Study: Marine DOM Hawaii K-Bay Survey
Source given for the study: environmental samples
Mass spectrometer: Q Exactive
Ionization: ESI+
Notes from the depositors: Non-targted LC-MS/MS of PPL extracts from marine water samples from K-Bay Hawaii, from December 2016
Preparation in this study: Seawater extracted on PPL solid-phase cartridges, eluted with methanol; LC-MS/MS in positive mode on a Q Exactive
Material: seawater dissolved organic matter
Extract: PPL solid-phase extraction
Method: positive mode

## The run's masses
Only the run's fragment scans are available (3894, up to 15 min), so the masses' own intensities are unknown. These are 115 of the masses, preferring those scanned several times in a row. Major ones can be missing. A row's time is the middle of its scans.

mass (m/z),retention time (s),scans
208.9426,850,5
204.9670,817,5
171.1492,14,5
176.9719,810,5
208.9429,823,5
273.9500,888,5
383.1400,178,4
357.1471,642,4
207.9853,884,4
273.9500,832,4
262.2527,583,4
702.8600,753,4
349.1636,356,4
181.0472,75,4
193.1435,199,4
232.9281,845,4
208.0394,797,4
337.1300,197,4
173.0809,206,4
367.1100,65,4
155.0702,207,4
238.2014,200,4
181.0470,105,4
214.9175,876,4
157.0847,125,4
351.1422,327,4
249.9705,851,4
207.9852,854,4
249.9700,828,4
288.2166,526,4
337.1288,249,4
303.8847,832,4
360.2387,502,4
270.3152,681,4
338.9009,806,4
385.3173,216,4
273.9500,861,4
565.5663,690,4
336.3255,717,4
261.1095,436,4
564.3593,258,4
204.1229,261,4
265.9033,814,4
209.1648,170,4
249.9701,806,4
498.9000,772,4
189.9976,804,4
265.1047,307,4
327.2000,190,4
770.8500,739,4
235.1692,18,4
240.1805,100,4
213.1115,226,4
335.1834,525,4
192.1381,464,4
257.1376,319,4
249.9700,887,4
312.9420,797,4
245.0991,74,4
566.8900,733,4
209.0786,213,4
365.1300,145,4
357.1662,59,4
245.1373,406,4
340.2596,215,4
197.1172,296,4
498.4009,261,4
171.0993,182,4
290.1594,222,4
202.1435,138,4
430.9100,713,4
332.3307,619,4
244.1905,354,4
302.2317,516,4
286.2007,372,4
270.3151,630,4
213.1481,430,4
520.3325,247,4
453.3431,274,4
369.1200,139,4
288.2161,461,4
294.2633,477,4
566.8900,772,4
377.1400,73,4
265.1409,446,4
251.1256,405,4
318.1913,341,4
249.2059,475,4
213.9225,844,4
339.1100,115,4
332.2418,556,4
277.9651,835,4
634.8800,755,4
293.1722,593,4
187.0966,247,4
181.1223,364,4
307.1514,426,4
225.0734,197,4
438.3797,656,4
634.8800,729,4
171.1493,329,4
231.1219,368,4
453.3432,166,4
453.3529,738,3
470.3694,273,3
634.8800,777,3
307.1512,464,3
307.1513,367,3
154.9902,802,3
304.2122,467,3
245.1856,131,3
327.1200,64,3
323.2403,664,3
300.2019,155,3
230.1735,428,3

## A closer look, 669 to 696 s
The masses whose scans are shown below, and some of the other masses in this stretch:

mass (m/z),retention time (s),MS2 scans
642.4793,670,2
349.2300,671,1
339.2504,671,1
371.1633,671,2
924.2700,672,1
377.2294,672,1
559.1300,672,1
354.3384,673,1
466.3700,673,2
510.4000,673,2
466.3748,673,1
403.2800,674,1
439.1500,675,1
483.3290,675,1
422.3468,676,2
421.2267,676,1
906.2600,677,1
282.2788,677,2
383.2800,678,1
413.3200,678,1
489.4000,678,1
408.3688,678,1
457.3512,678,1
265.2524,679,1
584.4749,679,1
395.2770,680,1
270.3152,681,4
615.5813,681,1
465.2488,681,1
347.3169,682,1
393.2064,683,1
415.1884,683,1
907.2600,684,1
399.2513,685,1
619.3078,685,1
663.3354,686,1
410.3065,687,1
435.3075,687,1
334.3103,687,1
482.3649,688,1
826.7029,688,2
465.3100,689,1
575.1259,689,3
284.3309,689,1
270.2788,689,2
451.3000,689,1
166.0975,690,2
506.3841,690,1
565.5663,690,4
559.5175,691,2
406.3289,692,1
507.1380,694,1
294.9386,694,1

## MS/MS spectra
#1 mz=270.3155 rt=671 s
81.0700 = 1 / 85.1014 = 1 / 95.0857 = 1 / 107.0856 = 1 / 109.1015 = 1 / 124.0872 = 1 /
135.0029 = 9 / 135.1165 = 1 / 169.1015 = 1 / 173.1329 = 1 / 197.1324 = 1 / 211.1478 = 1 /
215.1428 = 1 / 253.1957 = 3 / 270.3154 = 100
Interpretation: Best ion formula, uncertain: C18H40N+. This scan alone may not settle the call.

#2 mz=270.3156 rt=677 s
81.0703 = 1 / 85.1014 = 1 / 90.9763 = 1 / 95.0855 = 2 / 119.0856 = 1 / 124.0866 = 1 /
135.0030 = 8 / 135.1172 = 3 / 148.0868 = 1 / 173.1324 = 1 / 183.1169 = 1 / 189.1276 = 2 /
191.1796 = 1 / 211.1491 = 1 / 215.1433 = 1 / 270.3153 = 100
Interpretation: Best ion formula, uncertain: C18H40N+.

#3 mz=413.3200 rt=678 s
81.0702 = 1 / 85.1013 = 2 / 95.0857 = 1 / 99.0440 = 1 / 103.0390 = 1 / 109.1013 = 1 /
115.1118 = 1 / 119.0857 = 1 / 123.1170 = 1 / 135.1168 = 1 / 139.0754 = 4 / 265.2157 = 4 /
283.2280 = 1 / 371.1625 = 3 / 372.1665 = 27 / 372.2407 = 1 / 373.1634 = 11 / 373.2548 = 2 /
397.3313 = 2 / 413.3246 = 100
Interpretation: Low-mass fragments fit 109.1013 C8H13+, 85.1013 C6H13+.

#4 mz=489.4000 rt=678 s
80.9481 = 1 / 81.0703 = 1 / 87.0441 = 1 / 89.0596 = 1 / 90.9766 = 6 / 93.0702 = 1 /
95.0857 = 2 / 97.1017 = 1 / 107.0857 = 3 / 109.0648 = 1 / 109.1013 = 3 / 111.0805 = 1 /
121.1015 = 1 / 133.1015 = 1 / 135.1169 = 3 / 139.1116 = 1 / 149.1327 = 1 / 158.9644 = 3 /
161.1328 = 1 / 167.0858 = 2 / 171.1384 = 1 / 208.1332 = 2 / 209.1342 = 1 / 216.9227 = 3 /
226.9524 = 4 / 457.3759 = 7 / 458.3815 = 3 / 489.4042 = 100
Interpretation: Neutral losses: CH4O to 457.3759. Low-mass fragments fit 171.1384 C10H19O2+, 161.1328 C12H17+, 149.1327 C11H17+, 135.1169 C10H15+, 133.1015 C10H13+, 121.1015 C9H13+, 109.1013 C8H13+, 107.0857 C8H11+, 97.1017 C7H13+, 95.0857 C7H11+, 93.0702 C7H9+, 89.0596 C4H9O2+, 87.0441 C4H7O2+, 81.0703 C6H9+.

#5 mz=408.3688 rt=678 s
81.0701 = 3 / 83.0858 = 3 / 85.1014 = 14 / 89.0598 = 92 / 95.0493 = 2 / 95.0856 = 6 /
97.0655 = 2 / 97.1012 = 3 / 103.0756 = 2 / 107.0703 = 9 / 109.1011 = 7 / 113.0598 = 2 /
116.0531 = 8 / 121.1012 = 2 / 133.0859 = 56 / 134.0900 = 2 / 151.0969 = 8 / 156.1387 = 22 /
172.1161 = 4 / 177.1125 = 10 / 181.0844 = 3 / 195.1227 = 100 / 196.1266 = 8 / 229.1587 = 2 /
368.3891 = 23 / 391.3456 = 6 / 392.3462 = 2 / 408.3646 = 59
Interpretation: Low-mass fragments fit 156.1387 C9H18NO+, 109.1011 C8H13+, 107.0703 C4H11O3+, 95.0856 C7H11+, 89.0598 C4H9O2+, 85.1014 C6H13+. Often a marker: 89.0598 (polyethylene glycol unit); isomers are possible.

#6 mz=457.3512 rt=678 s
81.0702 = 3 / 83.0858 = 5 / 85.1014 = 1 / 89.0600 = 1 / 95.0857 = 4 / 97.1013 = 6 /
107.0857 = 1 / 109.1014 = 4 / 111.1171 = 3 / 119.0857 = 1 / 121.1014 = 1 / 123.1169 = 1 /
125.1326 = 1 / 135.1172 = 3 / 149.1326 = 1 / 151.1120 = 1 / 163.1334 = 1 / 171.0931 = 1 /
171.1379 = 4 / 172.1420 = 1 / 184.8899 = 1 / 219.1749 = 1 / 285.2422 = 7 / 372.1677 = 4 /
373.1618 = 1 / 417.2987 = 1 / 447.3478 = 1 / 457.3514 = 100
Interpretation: Best ion formula, uncertain: C24H50NaO6+. This ion alone may not settle the call. Confidence 0.69.
Fragment ions: 81.0702 = C6H9+; 83.0858 = C6H11+; 85.1014 = C6H13+; 95.0857 = C7H11+; 97.1013 = C7H13+; 107.0857 = C8H11+; 109.1014 = C8H13+; 111.1171 = C8H15+; 119.0857 = C9H11+; 121.1014 = C9H13+; 123.1169 = C9H15+; 125.1326 = C9H17+; 135.1172 = C10H15+; 149.1326 = C11H17+; 151.1120 = C10H15O+; 163.1334 = C8H19O3+; 171.1379 = C10H19O2+; 219.1749 = C15H23O+; 285.2422 = C17H33O3+; 457.3514 = C24H50NaO6+ (precursor)

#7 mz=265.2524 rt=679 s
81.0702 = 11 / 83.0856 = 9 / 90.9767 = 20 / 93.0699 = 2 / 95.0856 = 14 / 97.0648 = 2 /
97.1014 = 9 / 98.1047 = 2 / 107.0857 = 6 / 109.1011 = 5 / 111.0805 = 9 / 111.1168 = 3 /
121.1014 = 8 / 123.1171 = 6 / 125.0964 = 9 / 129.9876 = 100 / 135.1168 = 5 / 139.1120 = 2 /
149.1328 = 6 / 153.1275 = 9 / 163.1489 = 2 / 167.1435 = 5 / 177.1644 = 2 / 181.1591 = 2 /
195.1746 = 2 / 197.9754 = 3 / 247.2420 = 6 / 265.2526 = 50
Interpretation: Composition C18H33O+; not identified further. Much of the strong signal is not assigned to this ion.

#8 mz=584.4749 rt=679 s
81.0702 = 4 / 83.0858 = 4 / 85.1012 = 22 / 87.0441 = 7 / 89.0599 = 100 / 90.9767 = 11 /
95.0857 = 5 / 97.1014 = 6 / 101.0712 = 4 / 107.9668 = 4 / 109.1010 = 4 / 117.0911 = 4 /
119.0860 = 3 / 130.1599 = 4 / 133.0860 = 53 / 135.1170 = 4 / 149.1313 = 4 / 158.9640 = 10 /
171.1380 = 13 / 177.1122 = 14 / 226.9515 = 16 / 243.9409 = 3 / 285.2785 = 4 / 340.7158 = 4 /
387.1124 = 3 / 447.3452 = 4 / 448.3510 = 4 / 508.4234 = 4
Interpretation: Tentatively CCCCCCCCCCCCCCOCCOCCOCCOCCOCCOCCOCCOCCO or a related isomer (C30H62O9, [M+NH4]+). Confidence 0.52.
Fragment ions: 81.0702 = C6H9+; 85.1012 = C6H13+; 87.0441 = C4H7O2+; 89.0599 = C4H9O2+; 95.0857 = C7H11+; 97.1014 = C7H13+; 117.0911 = C6H13O2+; 133.0860 = C6H13O3+; 135.1170 = C10H15+; 171.1380 = C10H19O2+; 177.1122 = C8H17O4+

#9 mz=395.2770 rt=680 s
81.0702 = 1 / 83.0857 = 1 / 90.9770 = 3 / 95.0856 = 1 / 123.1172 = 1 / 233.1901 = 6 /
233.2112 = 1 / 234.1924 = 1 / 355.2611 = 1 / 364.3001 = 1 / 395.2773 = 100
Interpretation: Low-mass fragments fit 123.1172 C9H15+, 95.0856 C7H11+, 83.0857 C6H11+, 81.0702 C6H9+.

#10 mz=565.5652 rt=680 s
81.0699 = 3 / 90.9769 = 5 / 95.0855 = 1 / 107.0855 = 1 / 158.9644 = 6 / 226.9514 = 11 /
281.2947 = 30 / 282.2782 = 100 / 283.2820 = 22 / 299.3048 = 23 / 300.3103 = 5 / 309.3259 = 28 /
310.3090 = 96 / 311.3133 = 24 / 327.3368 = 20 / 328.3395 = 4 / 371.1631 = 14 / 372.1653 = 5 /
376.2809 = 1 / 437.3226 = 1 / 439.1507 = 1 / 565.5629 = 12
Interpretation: [M+H]+ of C36H72N2O2; probably N-[2-(hexadecanoylamino)ethyl]octadecanamide, CCCCCCCCCCCCCCCCCC(=O)NCCNC(=O)CCCCCCCCCCCCCCC or a near isomer. Confidence 0.73. Likely class: Fatty Acyls.
Fragment ions: 281.2947 = C18H37N2+; 282.2782 = C18H36NO+; 299.3048 = C18H39N2O+; 309.3259 = C20H41N2+; 310.3090 = C20H40NO+; 327.3368 = C20H43N2O+; 565.5629 = C36H73N2O2+ (precursor)

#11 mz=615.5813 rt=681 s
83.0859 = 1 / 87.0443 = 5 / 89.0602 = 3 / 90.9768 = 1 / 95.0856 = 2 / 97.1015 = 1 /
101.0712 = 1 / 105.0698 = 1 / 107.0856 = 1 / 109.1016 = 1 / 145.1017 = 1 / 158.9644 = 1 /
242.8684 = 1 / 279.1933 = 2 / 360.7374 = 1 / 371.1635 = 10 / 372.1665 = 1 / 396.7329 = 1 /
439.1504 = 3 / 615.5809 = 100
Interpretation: Best ion formula, uncertain: C38H76N2NaO2+. This ion alone may not settle the call.

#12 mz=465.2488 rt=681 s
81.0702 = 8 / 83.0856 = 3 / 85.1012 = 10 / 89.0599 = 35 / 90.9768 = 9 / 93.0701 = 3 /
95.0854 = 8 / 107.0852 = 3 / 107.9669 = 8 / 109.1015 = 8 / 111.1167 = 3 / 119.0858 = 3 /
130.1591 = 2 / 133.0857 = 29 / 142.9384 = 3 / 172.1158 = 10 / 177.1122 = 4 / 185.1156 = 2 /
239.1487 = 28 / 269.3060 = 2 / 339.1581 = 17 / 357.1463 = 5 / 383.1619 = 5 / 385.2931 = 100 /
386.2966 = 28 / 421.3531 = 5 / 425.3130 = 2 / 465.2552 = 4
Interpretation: Tentatively CCCCCCCCCCCCOCCOCCOCCOCCOS(=O)(=O)O or a related isomer (C20H42O8S, [M+Na]+). This ion alone may not settle the call. Confidence 0.58.
Fragment ions: 81.0702 = C6H9+; 85.1012 = C6H13+; 89.0599 = C4H9O2+; 95.0854 = C7H11+; 109.1015 = C8H13+; 133.0857 = C6H13O3+; 177.1122 = C8H17O4+; 239.1487 = C10H23O6+; 385.2931 = C20H42NaO5+ loss of SO3

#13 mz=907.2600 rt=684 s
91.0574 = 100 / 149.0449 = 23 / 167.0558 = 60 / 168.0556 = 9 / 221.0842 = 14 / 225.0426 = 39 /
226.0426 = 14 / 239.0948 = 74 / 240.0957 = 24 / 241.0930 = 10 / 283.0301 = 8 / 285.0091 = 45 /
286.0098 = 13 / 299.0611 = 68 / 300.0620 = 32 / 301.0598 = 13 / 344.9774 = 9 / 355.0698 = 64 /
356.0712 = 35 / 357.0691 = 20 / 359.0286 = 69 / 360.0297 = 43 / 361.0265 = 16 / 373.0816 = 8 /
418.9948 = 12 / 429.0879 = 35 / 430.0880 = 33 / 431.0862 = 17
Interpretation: Likely siloxane background ion. Confidence 0.95.

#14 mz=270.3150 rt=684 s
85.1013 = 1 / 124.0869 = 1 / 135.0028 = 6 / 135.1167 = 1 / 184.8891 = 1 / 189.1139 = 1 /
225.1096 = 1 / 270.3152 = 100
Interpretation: Best ion formula, uncertain: C18H40N+.

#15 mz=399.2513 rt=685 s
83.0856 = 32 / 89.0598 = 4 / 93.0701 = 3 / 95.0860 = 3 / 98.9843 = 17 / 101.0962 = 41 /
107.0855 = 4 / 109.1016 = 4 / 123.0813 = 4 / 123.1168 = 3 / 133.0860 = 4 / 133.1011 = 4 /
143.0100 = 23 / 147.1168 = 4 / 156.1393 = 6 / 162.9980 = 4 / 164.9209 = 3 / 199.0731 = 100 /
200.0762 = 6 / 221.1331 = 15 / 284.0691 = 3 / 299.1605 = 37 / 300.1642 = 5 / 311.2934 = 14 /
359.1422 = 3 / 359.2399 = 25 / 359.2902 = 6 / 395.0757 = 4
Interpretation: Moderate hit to Tri(butoxyethyl)phosphate, CCCCOCCOP(=O)(OCCOCCCC)OCCOCCCC; C18H39O7P as [M+H]+. The formula is firmer than the structure. (Organic acids and derivatives > Organic phosphoric acids and derivatives).
Fragment ions: 83.0856 = C6H11+; 98.9843 = H4O4P+; 101.0962 = C6H13O+; 143.0100 = C2H8O5P+; 199.0731 = C6H16O5P+; 299.1605 = C12H28O6P+

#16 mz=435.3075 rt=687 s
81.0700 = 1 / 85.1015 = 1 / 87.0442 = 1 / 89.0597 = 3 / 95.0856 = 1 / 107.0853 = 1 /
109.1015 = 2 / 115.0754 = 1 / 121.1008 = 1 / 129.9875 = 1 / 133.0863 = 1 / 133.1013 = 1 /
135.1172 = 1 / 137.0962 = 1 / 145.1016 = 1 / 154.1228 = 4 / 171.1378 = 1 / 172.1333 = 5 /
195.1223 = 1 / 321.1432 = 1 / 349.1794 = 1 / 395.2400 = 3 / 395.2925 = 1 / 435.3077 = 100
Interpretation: Low-mass fragments fit 145.1016 C11H13+, 135.1172 C10H15+, 133.1013 C10H13+, 133.0863 C6H13O3+, 121.1008 C9H13+, 109.1015 C8H13+, 107.0853 C8H11+, 95.0856 C7H11+, 89.0597 C4H9O2+, 87.0442 C4H7O2+, 85.1015 C6H13+, 81.0700 C6H9+. Often a marker: 89.0597 (polyethylene glycol unit); isomers are possible.

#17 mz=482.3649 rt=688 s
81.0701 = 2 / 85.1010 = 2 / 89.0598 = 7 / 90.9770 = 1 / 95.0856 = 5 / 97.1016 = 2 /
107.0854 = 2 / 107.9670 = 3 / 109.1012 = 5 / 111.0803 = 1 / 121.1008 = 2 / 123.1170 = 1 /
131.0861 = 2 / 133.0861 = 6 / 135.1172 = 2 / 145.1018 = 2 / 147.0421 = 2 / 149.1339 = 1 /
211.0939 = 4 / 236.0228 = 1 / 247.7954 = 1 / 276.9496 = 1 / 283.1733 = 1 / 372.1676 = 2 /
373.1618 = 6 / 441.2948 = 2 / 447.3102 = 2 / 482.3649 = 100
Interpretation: Low-mass fragments fit 145.1018 C11H13+, 135.1172 C10H15+, 131.0861 C10H11+, 123.1170 C9H15+, 121.1008 C9H13+, 109.1012 C8H13+, 107.0854 C8H11+, 97.1016 C7H13+, 95.0856 C7H11+, 89.0598 C4H9O2+, 85.1010 C6H13+, 81.0701 C6H9+. Often a marker: 89.0598 (polyethylene glycol unit); isomers are possible.

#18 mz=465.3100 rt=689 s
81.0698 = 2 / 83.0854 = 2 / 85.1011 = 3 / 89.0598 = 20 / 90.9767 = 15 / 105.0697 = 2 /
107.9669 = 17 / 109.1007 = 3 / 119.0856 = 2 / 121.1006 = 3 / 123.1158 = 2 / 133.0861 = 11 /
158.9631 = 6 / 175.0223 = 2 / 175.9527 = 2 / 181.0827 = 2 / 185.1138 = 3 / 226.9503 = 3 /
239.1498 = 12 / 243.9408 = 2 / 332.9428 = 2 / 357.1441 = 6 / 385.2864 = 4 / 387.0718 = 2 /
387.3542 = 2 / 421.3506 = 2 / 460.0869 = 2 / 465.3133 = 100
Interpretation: Low-mass fragments fit 121.1006 C9H13+, 119.0856 C9H11+, 109.1007 C8H13+, 105.0697 C8H9+, 89.0598 C4H9O2+, 85.1011 C6H13+, 83.0854 C6H11+, 81.0698 C6H9+. Often a marker: 89.0598 (polyethylene glycol unit); isomers are possible.

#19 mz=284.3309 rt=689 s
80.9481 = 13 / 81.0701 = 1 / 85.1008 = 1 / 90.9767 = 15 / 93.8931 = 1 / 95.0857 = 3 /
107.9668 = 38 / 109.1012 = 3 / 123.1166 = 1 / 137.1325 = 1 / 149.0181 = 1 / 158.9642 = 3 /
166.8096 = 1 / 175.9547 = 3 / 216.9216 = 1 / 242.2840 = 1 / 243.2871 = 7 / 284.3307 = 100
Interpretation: Likely inorganic or metal-containing ion. Confidence 0.80.

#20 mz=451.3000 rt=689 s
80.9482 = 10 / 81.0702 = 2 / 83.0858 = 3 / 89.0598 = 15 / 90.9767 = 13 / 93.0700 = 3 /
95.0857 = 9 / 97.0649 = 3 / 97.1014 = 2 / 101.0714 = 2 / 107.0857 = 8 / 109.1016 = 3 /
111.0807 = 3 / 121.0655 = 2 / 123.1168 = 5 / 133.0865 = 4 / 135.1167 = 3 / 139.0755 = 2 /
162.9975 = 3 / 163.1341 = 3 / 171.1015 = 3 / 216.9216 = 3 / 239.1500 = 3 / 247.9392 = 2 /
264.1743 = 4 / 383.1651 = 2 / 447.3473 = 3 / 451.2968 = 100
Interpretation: Low-mass fragments fit 135.1167 C10H15+, 133.0865 C6H13O3+, 123.1168 C9H15+, 121.0655 C8H9O+, 111.0807 C7H11O+, 109.1016 C8H13+, 107.0857 C8H11+, 101.0714 C4H9N2O+, 97.1014 C7H13+, 95.0857 C7H11+, 93.0700 C7H9+, 89.0598 C4H9O2+, 83.0858 C6H11+, 81.0702 C6H9+. Often a marker: 133.0865 (polyethylene glycol unit), 89.0598 (polyethylene glycol unit); isomers are possible.

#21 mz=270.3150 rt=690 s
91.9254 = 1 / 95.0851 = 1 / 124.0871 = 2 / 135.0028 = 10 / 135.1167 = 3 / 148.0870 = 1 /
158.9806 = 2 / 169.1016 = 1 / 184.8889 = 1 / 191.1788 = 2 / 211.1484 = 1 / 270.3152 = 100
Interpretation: Best ion formula, uncertain: C18H40N+.

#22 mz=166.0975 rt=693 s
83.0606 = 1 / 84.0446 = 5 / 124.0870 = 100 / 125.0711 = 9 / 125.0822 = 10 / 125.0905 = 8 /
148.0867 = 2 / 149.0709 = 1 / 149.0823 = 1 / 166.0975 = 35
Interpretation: Likely formula C8H11N3O ([M+H]+, ion C8H12N3O+). Confidence 0.89.
Fragment ions: 84.0446 = C4H6NO+ loss of C4H6N2; 124.0870 = C6H10N3+ loss of C2H2O; 125.0711 = C6H9N2O+ loss of C2H3N; 166.0975 = C8H12N3O+ (precursor)
Structure candidates for C8H11N3O [M+H]+, most likely first: N-(2,5-dimethylpyrimidin-4-yl)acetamide, CC(=O)Nc1nc(C)ncc1C (in silico): 0.09; CC(=O)Nc1cnc(C)nc1C (in silico): 0.04; CC(=O)Nc1nc(C)cnc1C (in silico): 0.04; other: 0.83

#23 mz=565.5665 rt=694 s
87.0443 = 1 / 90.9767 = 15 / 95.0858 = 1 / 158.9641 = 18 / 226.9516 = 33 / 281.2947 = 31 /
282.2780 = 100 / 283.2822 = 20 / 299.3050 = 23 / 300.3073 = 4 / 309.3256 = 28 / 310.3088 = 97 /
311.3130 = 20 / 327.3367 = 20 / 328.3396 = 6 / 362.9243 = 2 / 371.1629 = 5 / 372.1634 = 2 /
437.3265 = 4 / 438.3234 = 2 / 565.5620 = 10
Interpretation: Best ion formula, uncertain: C36H73N2O2+. This ion alone may not settle the call.

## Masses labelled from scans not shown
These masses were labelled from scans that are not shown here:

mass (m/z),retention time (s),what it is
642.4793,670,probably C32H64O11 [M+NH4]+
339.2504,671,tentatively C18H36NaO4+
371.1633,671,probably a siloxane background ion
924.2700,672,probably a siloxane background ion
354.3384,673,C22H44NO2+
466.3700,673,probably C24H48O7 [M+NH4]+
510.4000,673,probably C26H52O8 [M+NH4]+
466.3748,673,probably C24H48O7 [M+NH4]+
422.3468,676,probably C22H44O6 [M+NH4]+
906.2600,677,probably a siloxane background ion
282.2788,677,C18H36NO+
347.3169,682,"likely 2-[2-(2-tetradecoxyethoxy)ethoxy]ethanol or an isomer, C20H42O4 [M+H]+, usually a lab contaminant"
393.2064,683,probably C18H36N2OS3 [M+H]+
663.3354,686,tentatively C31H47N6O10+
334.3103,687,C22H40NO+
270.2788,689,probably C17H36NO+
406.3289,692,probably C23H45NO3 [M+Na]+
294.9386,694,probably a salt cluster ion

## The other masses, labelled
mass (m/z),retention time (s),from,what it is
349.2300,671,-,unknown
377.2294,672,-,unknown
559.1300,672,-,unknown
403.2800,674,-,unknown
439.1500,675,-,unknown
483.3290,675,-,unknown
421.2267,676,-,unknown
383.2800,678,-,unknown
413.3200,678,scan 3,unknown
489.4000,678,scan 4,unknown
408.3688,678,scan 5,unknown
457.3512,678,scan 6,tentatively C24H50NaO6+
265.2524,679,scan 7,probably C18H33O+ (the spectrum may be mixed)
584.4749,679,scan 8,"tentatively CCCCCCCCCCCCCCOCCOCCOCCOCCOCCOCCOCCOCCO or an isomer, C30H62O9 [M+NH4]+, usually a lab contaminant"
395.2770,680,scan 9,unknown
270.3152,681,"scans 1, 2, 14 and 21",tentatively C18H40N+
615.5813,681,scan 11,tentatively C38H76N2NaO2+
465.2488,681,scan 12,"tentatively CCCCCCCCCCCCOCCOCCOCCOCCOS(=O)(=O)O or an isomer, C20H42O8S [M+Na]+, usually a lab contaminant"
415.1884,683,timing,probably [M+Na]+ of the molecule that gives 393.2064 (C18H36N2OS3)
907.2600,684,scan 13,probably a siloxane background ion
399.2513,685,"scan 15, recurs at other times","tentatively Tri(butoxyethyl)phosphate or an isomer, C18H39O7P [M+H]+, usually a lab contaminant (perhaps background, or a peak's tail)"
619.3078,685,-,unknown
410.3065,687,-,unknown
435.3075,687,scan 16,unknown
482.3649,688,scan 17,unknown
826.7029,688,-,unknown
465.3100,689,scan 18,unknown
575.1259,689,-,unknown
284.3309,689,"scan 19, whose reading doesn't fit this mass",unknown
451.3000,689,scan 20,unknown
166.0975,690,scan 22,probably C8H11N3O [M+H]+
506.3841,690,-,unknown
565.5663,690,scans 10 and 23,"likely N-[2-(hexadecanoylamino)ethyl]octadecanamide or an isomer, C36H72N2O2 [M+H]+, usually a lab contaminant"
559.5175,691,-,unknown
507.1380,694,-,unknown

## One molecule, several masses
- At 683 s, 2 masses probably come from one molecule, C18H36N2OS3: 393.2064 [M+H]+ and 415.1884 [M+Na]+.